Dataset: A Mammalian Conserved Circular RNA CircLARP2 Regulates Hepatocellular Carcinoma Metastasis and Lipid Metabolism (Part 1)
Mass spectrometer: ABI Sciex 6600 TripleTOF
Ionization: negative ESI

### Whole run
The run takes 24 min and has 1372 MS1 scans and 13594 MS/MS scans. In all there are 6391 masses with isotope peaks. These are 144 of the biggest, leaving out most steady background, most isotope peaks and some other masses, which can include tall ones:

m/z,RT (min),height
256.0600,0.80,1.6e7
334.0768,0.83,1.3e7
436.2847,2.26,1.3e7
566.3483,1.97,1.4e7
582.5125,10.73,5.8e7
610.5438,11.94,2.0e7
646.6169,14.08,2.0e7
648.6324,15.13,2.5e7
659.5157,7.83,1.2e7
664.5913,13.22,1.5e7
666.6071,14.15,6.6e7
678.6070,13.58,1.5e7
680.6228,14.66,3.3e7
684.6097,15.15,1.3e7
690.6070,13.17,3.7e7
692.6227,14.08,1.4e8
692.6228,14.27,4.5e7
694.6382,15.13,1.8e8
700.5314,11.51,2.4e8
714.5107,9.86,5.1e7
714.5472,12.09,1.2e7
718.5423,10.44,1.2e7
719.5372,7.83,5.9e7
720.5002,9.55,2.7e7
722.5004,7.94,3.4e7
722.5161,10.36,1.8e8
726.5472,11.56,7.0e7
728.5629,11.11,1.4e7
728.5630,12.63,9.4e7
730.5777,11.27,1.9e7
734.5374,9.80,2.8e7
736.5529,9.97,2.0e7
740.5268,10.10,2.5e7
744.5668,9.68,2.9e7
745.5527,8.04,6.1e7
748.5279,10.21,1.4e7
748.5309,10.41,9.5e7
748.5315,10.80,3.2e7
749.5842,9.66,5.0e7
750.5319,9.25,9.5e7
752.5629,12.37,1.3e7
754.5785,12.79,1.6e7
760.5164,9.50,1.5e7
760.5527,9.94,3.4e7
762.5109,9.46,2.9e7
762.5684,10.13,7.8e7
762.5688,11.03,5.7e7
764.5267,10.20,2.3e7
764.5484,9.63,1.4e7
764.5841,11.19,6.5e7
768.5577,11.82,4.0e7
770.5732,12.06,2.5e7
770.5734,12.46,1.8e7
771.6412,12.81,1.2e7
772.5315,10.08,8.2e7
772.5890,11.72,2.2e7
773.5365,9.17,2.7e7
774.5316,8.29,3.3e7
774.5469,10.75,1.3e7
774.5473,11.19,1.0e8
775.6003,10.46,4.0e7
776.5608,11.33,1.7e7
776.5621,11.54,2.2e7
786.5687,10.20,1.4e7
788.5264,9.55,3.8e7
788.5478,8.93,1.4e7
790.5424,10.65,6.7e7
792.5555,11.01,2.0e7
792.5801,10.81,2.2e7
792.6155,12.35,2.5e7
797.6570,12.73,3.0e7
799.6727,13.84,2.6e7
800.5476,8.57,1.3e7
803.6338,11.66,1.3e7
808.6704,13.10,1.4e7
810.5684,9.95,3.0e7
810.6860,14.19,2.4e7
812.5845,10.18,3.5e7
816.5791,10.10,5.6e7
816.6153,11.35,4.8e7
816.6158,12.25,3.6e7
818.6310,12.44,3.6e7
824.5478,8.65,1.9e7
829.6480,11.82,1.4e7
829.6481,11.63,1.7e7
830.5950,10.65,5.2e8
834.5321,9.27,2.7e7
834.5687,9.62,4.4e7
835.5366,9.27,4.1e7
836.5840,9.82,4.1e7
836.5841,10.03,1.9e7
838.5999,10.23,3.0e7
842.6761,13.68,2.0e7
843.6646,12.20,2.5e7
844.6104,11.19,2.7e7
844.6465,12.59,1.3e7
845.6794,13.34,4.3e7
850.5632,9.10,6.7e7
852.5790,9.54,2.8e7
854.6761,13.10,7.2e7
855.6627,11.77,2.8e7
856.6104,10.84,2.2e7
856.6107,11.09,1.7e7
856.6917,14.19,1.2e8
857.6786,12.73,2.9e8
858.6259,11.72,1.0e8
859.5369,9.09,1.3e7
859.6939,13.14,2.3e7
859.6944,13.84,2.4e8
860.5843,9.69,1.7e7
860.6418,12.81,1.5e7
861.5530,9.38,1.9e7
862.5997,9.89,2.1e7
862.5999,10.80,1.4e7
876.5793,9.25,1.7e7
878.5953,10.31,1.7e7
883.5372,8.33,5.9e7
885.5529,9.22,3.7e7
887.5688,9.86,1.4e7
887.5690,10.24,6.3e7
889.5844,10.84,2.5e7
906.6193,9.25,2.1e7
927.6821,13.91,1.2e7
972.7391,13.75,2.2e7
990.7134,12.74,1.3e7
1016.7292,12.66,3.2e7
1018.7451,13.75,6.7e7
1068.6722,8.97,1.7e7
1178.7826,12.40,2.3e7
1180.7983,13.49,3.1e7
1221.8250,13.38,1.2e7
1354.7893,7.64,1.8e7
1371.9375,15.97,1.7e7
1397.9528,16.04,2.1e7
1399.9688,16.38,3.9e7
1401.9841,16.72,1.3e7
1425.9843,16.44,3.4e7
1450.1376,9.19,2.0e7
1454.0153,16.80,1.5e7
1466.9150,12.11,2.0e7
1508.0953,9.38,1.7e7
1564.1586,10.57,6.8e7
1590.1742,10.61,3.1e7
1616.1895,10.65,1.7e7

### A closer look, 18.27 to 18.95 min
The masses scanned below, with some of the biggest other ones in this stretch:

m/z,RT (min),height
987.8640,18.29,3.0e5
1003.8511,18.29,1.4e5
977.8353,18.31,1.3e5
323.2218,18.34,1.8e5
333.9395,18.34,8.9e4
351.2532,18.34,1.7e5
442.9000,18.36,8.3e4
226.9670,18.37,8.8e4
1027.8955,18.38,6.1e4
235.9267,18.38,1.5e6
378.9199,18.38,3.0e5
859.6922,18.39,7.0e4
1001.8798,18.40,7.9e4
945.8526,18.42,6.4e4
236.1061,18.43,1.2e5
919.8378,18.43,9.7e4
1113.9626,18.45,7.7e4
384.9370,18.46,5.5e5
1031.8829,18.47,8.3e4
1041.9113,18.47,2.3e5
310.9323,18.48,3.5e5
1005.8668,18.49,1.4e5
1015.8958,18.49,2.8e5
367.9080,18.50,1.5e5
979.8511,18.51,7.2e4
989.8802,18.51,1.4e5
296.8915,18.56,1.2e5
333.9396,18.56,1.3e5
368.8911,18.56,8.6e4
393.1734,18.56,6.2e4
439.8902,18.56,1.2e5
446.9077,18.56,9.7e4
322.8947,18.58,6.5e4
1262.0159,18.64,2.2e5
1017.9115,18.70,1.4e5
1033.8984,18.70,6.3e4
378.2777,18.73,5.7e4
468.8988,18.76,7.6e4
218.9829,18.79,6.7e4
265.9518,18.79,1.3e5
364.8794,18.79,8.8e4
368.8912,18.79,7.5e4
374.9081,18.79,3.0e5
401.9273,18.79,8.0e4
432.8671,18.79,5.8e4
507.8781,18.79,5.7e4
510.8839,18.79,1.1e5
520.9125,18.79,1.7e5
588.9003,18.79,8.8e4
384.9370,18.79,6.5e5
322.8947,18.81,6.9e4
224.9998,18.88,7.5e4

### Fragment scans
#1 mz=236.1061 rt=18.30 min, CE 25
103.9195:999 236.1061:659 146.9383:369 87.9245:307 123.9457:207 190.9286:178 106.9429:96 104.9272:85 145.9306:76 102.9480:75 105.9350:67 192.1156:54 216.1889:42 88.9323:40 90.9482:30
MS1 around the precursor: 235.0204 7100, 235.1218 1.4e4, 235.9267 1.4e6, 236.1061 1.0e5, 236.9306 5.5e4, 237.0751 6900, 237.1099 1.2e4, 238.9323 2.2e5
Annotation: Reads as inorganic or metal-containing ion. Confidence 0.80. The spectrum may be mixed.

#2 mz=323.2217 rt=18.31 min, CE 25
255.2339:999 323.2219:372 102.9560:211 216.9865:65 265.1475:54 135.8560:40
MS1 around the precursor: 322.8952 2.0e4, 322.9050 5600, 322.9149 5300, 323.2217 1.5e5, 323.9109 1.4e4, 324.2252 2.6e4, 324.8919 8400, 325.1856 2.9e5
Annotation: Best ion formula, uncertain: C17H32NaO4-. This ion alone may not settle the call. Confidence 0.75.
Fragment ions: 255.2339 C16H31O2- loss of CHNaO2; 323.2219 C17H32NaO4- precursor

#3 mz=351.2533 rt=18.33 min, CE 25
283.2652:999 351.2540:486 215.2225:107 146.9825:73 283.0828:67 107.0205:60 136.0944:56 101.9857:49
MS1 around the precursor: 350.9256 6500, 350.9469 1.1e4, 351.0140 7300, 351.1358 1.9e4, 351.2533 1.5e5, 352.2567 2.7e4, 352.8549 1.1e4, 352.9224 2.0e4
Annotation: Best ion formula, uncertain: C19H36NaO4-. This ion alone may not settle the call. Confidence 0.80.
Fragment ions: 283.2652 C18H35O2- loss of CHNaO2; 351.2540 C19H36NaO4- precursor

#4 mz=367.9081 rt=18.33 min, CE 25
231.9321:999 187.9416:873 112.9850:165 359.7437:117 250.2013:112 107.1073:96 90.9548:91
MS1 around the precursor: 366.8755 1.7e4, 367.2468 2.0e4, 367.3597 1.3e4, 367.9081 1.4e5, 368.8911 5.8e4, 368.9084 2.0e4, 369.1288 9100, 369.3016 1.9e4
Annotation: Reads as inorganic or metal-containing ion. Confidence 0.80.

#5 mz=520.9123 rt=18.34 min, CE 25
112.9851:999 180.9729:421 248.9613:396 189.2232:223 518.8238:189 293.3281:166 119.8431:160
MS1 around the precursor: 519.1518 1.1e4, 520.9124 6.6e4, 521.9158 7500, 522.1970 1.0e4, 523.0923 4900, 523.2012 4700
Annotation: Reads as inorganic or metal-containing ion. Confidence 0.80.

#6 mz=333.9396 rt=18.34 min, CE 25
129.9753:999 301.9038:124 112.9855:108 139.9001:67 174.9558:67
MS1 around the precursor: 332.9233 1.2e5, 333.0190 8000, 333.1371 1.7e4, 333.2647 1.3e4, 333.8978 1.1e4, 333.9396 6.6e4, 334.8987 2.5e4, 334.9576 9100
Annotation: Reads as inorganic or metal-containing ion. Confidence 0.80.

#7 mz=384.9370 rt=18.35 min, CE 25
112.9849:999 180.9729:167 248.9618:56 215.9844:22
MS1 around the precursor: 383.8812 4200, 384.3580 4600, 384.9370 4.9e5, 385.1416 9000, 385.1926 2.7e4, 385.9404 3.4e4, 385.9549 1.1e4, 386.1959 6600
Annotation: Reads as salt cluster ion (C6O6F9Na2-). Confidence 0.96.

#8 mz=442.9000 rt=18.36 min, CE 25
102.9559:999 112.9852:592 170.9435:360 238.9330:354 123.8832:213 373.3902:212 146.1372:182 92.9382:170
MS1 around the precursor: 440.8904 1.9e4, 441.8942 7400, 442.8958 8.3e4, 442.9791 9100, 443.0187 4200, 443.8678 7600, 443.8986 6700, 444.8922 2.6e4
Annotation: Reads as inorganic or metal-containing ion. Confidence 0.80.

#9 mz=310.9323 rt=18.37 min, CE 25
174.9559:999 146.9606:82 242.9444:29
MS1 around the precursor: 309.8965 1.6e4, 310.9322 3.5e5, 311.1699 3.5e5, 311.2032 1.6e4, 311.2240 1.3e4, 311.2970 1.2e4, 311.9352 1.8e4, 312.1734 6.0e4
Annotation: Reads as inorganic or metal-containing ion. Confidence 0.80. The spectrum may be mixed.

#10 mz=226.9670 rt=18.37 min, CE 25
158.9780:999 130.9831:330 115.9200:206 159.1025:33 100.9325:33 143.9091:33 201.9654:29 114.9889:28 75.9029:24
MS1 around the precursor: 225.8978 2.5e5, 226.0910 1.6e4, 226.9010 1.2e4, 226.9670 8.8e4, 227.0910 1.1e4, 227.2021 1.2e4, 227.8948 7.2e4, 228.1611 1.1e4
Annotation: Reads as inorganic or metal-containing ion. Confidence 0.80.

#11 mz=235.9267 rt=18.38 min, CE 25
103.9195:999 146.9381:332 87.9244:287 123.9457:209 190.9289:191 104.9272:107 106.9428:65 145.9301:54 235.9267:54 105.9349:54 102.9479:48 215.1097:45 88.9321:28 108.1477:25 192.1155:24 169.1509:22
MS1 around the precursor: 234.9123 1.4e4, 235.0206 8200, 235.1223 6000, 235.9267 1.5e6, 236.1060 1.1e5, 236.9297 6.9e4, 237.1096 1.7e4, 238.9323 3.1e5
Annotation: Reads as inorganic or metal-containing ion. Confidence 0.80.

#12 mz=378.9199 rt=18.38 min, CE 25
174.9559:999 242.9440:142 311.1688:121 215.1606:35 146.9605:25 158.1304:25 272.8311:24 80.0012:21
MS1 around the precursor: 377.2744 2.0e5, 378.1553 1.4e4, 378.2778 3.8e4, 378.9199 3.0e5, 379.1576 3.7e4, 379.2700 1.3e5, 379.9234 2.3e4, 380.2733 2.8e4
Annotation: Reads as inorganic or metal-containing ion. Confidence 0.80.

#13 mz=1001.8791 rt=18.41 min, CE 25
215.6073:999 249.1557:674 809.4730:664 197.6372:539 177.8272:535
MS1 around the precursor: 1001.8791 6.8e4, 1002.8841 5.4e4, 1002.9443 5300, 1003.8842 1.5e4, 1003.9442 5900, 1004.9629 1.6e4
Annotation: Best ion formula, uncertain: C63H117O8-. Much of the strong signal is not assigned to this ion.

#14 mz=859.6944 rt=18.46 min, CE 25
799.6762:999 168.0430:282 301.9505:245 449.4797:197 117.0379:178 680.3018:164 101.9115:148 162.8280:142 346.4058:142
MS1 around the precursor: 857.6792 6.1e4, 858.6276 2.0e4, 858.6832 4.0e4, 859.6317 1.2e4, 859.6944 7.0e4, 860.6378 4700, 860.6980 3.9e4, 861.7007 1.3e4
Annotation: sphingomyelin; SM 42:1;O2; C47H95N2O6P; [M+HCOO]-.
Fragment ions: 168.0430 C4H11NO4P-

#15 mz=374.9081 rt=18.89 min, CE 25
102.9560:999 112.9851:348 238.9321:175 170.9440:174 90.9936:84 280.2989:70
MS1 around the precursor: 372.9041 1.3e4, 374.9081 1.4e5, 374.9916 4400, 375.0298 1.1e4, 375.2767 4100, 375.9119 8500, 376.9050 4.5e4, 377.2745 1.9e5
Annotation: Reads as salt cluster ion (C5H5O10ClNa5-). Confidence 0.97.

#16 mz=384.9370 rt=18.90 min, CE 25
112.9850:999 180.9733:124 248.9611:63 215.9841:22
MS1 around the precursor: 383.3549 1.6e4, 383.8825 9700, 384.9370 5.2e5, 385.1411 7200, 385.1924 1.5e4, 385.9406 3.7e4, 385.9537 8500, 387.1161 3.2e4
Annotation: Reads as salt cluster ion (C6O6F9Na2-). Confidence 0.96.

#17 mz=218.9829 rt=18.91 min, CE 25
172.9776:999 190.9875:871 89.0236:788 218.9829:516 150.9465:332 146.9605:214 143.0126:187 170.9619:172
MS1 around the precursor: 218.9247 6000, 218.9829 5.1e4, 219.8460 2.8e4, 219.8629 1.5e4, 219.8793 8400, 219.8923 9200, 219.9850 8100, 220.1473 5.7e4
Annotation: Reads as inorganic or metal-containing ion. Confidence 0.80.

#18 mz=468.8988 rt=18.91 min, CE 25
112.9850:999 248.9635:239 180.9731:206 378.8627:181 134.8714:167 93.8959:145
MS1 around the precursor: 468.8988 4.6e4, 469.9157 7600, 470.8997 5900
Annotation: Reads as salt cluster ion (C7H3O10F6Na3K-). Confidence 0.67.

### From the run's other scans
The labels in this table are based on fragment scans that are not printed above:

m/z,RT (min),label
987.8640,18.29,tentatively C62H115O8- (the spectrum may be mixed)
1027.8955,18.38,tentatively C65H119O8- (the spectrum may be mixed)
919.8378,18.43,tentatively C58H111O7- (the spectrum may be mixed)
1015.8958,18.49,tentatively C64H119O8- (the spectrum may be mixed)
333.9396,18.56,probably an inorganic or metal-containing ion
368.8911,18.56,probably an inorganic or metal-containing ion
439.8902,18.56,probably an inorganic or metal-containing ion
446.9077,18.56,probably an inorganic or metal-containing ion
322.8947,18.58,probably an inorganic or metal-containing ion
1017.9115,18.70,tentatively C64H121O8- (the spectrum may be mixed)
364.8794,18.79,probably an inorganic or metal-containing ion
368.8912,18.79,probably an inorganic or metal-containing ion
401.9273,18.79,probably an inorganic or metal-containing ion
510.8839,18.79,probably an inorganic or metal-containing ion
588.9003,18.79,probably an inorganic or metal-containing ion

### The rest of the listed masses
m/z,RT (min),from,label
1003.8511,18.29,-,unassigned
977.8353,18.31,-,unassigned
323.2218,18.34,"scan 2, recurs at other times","tentatively C17H32NaO4- (perhaps background, or a peak's tail)"
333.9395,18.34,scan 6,probably an inorganic or metal-containing ion
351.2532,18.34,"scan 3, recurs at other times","tentatively C19H36NaO4- (perhaps background, or a peak's tail)"
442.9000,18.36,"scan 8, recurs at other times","probably an inorganic or metal-containing ion (perhaps background, or a peak's tail)"
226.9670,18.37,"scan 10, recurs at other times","probably an inorganic or metal-containing ion (perhaps background, or a peak's tail)"
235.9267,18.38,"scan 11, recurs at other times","probably an inorganic or metal-containing ion (perhaps background, or a peak's tail)"
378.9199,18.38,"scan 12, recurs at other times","probably an inorganic or metal-containing ion (perhaps background, or a peak's tail)"
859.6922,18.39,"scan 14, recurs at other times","SM 42:1;O2, C47H95N2O6P [M+HCOO]- (perhaps background, or a peak's tail)"
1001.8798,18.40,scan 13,tentatively C63H117O8- (the spectrum may be mixed)
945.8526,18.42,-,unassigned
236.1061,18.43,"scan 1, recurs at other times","probably an inorganic or metal-containing ion (perhaps background, or a peak's tail)"
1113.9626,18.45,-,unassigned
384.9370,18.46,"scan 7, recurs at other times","probably a salt cluster ion (perhaps background, or a peak's tail)"
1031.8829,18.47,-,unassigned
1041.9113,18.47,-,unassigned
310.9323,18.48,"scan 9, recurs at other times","probably an inorganic or metal-containing ion (perhaps background, or a peak's tail)"
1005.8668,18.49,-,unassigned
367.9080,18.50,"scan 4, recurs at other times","probably an inorganic or metal-containing ion (perhaps background, or a peak's tail)"
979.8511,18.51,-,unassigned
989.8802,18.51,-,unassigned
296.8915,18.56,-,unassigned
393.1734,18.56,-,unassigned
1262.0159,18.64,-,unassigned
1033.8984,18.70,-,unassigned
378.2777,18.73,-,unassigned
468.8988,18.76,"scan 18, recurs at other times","probably a salt cluster ion (perhaps background, or a peak's tail)"
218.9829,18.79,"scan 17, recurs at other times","probably an inorganic or metal-containing ion (perhaps background, or a peak's tail)"
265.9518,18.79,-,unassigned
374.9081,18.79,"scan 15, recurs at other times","probably a salt cluster ion (perhaps background, or a peak's tail)"
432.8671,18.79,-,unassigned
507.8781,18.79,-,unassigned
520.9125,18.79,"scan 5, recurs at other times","probably an inorganic or metal-containing ion (perhaps background, or a peak's tail)"
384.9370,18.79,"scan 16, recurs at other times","probably a salt cluster ion (perhaps background, or a peak's tail)"
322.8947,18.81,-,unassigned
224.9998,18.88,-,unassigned